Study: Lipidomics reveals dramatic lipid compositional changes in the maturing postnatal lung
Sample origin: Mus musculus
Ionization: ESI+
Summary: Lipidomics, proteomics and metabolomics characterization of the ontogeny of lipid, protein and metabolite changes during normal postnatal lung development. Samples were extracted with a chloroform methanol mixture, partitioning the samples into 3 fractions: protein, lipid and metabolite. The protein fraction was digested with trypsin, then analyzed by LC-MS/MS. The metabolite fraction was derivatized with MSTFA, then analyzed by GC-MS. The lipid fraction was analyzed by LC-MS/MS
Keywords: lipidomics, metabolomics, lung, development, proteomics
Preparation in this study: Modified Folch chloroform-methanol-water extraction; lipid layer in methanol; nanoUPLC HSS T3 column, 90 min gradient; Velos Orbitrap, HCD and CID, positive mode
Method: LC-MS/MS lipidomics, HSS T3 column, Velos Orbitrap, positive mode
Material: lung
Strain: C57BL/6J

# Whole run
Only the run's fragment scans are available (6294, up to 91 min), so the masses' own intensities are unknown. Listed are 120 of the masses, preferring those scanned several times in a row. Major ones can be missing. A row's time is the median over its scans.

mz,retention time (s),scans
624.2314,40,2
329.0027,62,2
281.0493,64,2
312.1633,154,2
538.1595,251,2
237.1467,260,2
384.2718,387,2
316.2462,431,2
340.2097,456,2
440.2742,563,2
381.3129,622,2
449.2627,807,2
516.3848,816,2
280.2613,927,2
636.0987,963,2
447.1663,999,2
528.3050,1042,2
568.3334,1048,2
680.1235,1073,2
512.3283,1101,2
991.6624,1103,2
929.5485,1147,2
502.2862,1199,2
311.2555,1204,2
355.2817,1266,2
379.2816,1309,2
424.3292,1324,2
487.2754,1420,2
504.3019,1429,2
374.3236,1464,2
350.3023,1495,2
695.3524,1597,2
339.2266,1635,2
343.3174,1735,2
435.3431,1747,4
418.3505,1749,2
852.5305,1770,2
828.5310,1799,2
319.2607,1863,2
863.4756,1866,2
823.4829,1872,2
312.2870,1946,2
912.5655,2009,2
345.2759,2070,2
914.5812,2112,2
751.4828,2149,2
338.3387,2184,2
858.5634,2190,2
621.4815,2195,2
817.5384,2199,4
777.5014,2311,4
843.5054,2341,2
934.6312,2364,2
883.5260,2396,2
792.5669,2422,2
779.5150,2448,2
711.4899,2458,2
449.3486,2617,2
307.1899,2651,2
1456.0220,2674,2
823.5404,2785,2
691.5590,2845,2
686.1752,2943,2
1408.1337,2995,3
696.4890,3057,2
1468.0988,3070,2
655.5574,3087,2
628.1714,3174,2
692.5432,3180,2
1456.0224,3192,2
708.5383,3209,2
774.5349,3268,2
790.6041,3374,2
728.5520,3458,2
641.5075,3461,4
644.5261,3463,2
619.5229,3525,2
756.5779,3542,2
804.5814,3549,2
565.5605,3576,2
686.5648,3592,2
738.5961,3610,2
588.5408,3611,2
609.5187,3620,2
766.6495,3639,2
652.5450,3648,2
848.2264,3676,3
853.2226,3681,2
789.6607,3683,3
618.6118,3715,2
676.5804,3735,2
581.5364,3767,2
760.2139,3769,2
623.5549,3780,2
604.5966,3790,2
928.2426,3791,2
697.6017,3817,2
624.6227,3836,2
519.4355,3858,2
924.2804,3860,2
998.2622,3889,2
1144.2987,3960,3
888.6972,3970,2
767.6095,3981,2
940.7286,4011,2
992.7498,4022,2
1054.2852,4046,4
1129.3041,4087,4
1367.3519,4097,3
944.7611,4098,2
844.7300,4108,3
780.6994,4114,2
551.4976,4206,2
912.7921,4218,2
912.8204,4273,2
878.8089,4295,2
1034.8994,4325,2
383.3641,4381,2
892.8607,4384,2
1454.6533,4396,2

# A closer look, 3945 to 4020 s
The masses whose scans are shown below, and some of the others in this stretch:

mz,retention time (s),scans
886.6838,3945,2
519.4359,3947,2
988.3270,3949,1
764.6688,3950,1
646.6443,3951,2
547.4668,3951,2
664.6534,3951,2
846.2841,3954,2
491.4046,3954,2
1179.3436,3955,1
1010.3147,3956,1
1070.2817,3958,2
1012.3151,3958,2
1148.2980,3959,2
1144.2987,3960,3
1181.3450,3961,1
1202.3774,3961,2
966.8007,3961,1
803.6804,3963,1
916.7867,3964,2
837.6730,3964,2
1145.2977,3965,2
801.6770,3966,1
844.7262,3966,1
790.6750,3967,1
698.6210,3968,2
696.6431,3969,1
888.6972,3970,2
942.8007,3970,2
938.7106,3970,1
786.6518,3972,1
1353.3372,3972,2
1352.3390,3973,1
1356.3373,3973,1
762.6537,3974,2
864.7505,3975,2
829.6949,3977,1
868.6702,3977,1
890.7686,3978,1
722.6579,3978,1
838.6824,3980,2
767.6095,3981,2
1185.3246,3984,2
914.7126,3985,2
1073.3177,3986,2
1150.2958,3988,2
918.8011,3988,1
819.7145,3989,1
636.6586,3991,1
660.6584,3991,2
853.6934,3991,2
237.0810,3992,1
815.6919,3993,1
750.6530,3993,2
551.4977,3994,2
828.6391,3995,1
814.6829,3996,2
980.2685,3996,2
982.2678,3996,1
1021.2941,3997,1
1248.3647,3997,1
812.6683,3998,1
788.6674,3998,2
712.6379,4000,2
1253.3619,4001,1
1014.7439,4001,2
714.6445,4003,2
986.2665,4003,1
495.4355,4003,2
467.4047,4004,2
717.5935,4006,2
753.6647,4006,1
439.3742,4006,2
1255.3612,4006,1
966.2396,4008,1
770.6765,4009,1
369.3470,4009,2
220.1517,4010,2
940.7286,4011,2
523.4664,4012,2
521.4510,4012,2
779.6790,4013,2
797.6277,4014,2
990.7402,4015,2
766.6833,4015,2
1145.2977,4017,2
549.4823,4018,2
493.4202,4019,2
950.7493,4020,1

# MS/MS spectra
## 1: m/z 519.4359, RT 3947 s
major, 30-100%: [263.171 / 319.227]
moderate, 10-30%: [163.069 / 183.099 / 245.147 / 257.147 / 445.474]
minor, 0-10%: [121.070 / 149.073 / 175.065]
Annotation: Composition C33H59O4+; not identified further. This scan alone may not settle the call. Much of the strong signal is not assigned to this ion.

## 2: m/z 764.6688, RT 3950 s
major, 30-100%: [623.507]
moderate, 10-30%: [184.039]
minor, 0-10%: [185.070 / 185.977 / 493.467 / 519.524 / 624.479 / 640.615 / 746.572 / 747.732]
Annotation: Tentative composition C47H90NO6+. Estimated probability 0.58.
Peak formulas, by exact mass: m/z 623.507 C37H69NO6+•

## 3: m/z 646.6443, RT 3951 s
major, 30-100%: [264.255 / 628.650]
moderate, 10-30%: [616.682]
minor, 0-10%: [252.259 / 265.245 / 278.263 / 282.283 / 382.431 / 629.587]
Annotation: Reads as inorganic or metal-containing ion. Estimated probability 0.80.

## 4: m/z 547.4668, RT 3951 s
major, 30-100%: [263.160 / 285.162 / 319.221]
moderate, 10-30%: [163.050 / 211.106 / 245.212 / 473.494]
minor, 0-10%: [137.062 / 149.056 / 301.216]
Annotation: Composition C35H63O4+; not identified further. This scan alone may not settle the call. Much of the strong signal is not assigned to this ion.

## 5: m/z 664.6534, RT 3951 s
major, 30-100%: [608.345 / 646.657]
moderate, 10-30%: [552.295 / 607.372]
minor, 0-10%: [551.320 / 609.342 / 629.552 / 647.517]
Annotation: Composition C43H86NO3+; not identified further. This scan alone may not settle the call. Much of the strong signal is not assigned to this ion.

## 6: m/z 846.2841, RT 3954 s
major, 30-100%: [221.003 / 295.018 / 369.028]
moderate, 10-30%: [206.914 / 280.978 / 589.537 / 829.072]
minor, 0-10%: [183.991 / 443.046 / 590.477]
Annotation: Reads as siloxane background ion. This scan alone may not settle the call. Estimated probability 0.93.

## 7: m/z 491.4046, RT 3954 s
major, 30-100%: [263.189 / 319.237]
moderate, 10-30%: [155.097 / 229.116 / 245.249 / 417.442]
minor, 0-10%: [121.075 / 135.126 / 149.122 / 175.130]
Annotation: Composition C31H55O4+; not identified further. This scan alone may not settle the call. Much of the strong signal is not assigned to this ion.

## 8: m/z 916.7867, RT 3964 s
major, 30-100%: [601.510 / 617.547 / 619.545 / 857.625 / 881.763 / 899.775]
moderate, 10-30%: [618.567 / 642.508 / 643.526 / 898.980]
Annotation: Tentative composition C57H106NO7+. The call may need more than this one scan.

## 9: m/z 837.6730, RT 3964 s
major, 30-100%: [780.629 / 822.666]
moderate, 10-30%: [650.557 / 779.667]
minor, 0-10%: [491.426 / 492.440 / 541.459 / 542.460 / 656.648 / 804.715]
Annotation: Ion C47H95N2NaO6P+, likely [M+Na]+ of C47H95N2O6P; structure open. This scan alone may not settle the call. Estimated probability 0.78.

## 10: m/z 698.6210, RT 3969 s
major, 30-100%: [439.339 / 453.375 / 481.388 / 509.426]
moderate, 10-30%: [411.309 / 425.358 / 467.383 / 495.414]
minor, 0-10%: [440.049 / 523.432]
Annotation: Composition C42H84NO6+; not identified further. This scan alone may not settle the call. Much of the strong signal is not assigned to this ion.

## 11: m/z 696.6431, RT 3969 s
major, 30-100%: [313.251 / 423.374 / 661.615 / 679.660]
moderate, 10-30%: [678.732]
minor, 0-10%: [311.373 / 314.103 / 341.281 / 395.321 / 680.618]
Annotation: Tentative composition C43H86NO5+.

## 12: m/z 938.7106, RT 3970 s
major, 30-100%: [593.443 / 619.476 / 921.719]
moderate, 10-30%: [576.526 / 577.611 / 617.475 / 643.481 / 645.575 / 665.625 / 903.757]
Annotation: Tentative composition C61H96NO6+. This scan alone may not settle the call.

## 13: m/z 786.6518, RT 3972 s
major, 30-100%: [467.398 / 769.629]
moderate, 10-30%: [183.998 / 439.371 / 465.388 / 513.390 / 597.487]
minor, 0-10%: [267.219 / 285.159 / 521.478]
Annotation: Tentative composition C49H88NO6+.

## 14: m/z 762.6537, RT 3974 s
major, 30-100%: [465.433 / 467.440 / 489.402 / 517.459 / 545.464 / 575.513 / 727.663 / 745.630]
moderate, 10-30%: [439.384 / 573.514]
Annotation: Tentative composition C47H88NO6+.

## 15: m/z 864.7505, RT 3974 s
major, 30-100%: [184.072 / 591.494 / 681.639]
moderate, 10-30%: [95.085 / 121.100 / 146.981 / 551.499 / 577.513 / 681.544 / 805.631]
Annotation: Fragments with one fitting formula: 121.100 C9H13+, 95.085 C7H11+. No confident formula. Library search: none.

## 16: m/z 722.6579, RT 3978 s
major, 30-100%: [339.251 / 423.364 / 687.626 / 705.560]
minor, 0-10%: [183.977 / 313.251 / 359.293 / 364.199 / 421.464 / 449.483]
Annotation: Tentative composition C45H88NO5+. Much of the strong signal is not assigned to this ion.

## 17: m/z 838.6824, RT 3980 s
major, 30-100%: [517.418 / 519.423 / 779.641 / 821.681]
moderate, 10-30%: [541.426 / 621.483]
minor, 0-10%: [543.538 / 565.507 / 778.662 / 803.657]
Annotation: Tentative composition C53H92NO6+. Estimated probability 0.74. Likely class: Glycerolipids.
Peak formulas, by exact mass: m/z 821.681 C53H91NO5+• | m/z 779.641 C50H85NO5+• | m/z 778.662 C51H88NO4+ (C2H4O2 lost) | m/z 621.483 C41H65O4+ | m/z 519.423 C32H57NO4+•

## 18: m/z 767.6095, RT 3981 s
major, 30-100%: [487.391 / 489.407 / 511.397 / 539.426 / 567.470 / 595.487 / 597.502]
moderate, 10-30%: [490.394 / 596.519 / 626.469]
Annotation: Tentative composition C47H84NaO6+. Estimated probability 0.84. Likely class: Glycerolipids. Another ion of the same compound would help confirm this.
Peak formulas, by exact mass: m/z 567.470 C36H64NaO3+ | m/z 511.397 C30H55O6+

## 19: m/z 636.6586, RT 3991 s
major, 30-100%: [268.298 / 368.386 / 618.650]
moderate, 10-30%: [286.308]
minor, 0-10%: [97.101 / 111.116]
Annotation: [M+H]+ of C42H85NO2; a weak lead is N-[(2S,3R)-3-hydroxyoctadecan-2-yl]tetracosanamide, CCCCCCCCCCCCCCCCCCCCCCCC(=O)NC(C)C(O)CCCCCCCCCCCCCCC or something close to it. Estimated probability 0.53.
Peak formulas, by exact mass: m/z 618.650 C42H84NO+ (H2O lost) | m/z 368.386 C24H50NO+ | m/z 286.308 C18H40NO+ | m/z 268.298 C18H38N+

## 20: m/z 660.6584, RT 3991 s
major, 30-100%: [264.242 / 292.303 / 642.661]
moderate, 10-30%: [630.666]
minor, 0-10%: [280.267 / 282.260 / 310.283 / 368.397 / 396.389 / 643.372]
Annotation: Tentative composition C44H86NO2+. This scan alone may not settle the call. Much of the strong signal is not assigned to this ion.

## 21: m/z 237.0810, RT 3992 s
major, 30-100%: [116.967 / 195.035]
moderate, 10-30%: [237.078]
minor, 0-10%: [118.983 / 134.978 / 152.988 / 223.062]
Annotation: Reads as inorganic or metal-containing ion. Estimated probability 0.93.

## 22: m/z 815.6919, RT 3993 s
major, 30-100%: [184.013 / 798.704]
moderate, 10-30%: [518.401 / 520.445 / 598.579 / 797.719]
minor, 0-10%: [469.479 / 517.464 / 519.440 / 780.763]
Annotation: Tentative composition C47H96N2O6P+. This scan alone may not settle the call.

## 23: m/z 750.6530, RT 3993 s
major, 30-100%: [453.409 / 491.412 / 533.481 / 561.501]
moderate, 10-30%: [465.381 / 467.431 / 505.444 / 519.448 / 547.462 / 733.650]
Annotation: Composition C46H88NO6+; not identified further. This scan alone may not settle the call.

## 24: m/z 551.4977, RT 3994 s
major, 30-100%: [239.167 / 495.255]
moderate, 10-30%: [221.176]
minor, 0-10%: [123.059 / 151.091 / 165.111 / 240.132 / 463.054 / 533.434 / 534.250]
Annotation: Composition C35H67O4+; not identified further. This scan alone may not settle the call.

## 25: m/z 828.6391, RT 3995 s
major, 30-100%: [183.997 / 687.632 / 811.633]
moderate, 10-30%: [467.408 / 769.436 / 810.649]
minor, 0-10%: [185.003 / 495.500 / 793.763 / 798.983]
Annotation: Tentative composition C47H91NO8P+.

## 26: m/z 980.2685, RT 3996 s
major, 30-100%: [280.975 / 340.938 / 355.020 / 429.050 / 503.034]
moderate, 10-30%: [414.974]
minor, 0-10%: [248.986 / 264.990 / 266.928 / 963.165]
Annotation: Reads as siloxane background ion. This scan alone may not settle the call. Estimated probability 0.93.

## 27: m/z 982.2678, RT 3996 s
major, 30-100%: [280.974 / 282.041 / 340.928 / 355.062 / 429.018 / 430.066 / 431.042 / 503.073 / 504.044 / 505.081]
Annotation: Reads as siloxane background ion. This scan alone may not settle the call. Estimated probability 0.93.

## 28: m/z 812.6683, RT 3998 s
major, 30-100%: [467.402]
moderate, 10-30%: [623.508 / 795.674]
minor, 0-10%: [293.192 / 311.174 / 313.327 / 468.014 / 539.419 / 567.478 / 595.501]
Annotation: Tentative composition C51H90NO6+. Much of the strong signal is not assigned to this ion.

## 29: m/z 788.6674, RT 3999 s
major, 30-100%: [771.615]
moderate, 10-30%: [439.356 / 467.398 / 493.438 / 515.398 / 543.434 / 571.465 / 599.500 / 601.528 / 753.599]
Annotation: Tentative composition C49H90NO6+.

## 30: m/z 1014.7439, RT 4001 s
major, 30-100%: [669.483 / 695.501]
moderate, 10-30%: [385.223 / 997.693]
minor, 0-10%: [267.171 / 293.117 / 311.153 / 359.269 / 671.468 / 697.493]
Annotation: Tentative composition C67H100NO6+. Estimated probability 0.90. Likely class: Glycerolipids. This scan alone may not settle the call.
Peak formulas, by exact mass: m/z 669.483 C45H65O4+ | m/z 385.223 C23H31NO4+•

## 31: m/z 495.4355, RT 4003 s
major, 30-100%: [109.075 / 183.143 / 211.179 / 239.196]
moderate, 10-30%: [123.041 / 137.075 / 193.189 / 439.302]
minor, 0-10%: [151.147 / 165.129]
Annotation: Composition C31H59O4+; not identified further. This scan alone may not settle the call. Much of the strong signal is not assigned to this ion.

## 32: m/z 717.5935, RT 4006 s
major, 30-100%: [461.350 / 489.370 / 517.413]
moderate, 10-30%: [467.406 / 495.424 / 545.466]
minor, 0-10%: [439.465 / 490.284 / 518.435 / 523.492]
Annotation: Composition C43H82NaO6+; not identified further. This scan alone may not settle the call. Much of the strong signal is not assigned to this ion.

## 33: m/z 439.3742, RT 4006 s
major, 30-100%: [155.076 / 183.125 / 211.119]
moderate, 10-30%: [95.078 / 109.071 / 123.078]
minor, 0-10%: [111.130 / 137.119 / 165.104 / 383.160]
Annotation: Tentative composition C27H51O4+. This scan alone may not settle the call. Much of the strong signal is not assigned to this ion.

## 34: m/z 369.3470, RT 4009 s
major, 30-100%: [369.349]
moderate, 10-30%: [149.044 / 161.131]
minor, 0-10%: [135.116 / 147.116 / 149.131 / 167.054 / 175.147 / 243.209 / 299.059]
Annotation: Fragments with one fitting formula: 161.131 C12H17+, 149.131 C11H17+, 149.044 C5H9O5+, 147.116 C11H15+, 135.116 C10H15+. No confident formula. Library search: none.

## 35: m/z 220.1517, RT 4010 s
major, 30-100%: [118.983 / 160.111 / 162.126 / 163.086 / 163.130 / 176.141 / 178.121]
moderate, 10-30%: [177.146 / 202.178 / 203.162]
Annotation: Neutral losses: HNCO to 177.146. No confident formula. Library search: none.

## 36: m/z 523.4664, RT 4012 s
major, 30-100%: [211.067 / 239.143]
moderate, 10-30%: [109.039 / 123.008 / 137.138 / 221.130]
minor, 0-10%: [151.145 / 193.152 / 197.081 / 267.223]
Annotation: Composition C33H63O4+; not identified further. This scan alone may not settle the call.

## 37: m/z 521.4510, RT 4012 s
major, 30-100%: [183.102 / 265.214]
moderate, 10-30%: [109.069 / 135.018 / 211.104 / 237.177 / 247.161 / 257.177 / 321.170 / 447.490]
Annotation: Tentative composition C33H61O4+.

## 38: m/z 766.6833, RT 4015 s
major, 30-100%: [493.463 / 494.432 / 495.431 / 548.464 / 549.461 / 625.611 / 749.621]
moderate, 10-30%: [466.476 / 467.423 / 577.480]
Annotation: Tentative composition C47H92NO6+.

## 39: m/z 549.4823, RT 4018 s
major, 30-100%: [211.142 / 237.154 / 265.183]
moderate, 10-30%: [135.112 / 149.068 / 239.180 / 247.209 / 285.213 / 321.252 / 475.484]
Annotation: Composition C35H65O4+; not identified further. This scan alone may not settle the call. Much of the strong signal is not assigned to this ion.

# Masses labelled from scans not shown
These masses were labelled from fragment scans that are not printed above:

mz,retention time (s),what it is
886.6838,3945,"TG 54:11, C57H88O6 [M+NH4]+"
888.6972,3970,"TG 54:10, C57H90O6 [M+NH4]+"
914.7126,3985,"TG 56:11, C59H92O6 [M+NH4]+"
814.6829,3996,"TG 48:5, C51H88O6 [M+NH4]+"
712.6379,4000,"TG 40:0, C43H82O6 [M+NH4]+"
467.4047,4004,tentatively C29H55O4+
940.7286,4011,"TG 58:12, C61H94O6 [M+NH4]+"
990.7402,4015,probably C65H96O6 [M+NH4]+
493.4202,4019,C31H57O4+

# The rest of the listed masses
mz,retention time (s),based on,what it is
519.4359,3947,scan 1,probably C33H59O4+ (the spectrum may be mixed)
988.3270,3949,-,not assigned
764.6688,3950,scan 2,tentatively C47H90NO6+
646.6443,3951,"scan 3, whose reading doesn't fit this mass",not assigned
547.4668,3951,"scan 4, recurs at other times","probably C35H63O4+ (the spectrum may be mixed) (perhaps background, or a peak's tail)"
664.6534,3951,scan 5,probably C43H86NO3+ (the spectrum may be mixed)
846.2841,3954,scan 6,probably a siloxane background ion
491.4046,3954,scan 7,probably C31H55O4+ (the spectrum may be mixed)
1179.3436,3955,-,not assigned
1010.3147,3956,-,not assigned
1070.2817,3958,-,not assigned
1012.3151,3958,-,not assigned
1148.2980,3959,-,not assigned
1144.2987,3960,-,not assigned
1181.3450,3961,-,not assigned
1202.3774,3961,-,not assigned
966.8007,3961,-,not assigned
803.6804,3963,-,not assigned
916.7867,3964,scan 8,tentatively C57H106NO7+
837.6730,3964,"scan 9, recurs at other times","probably C47H95N2O6P [M+Na]+ (perhaps background, or a peak's tail)"
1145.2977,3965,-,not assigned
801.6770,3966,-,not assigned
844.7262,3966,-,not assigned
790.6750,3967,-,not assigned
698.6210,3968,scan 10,probably C42H84NO6+ (the spectrum may be mixed)
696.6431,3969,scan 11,tentatively C43H86NO5+
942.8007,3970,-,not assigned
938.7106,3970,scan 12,tentatively C61H96NO6+
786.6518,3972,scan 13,tentatively C49H88NO6+
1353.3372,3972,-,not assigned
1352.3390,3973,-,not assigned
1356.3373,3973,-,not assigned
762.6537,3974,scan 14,tentatively C47H88NO6+
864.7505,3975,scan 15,not assigned
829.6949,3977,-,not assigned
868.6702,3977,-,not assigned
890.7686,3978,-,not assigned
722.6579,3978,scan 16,tentatively C45H88NO5+ (the spectrum may be mixed)
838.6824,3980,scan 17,tentatively C53H92NO6+
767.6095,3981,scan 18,tentatively C47H84NaO6+
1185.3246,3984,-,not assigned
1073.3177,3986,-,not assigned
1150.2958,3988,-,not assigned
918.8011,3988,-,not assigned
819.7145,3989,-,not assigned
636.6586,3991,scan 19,"tentatively N-[(2S,3R)-3-hydroxyoctadecan-2-yl]tetracosanamide or an isomer, C42H85NO2 [M+H]+"
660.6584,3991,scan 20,tentatively C44H86NO2+ (the spectrum may be mixed)
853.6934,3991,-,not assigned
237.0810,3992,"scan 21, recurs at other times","probably an inorganic or metal-containing ion (perhaps background, or a peak's tail)"
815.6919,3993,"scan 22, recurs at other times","tentatively C47H96N2O6P+ (perhaps background, or a peak's tail)"
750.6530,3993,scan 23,probably C46H88NO6+
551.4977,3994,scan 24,probably C35H67O4+
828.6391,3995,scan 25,tentatively C47H91NO8P+
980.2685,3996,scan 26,probably a siloxane background ion
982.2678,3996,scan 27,probably a siloxane background ion
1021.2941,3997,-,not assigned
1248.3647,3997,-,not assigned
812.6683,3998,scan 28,tentatively C51H90NO6+ (the spectrum may be mixed)
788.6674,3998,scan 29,tentatively C49H90NO6+
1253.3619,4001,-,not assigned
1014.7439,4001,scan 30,tentatively C67H100NO6+
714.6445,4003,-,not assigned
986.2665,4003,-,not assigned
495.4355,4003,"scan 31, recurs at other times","probably C31H59O4+ (the spectrum may be mixed) (perhaps background, or a peak's tail)"
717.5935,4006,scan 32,probably C43H82NaO6+ (the spectrum may be mixed)
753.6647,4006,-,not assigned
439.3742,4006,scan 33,tentatively C27H51O4+ (the spectrum may be mixed)
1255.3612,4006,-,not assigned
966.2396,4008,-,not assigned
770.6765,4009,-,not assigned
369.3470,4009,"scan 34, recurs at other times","not assigned (perhaps background, or a peak's tail)"
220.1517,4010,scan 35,not assigned
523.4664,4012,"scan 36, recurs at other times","probably C33H63O4+ (perhaps background, or a peak's tail)"
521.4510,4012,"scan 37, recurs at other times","tentatively C33H61O4+ (perhaps background, or a peak's tail)"
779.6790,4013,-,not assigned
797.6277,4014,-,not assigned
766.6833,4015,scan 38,tentatively C47H92NO6+
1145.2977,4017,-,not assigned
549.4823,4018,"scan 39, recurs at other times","probably C35H65O4+ (the spectrum may be mixed) (perhaps background, or a peak's tail)"
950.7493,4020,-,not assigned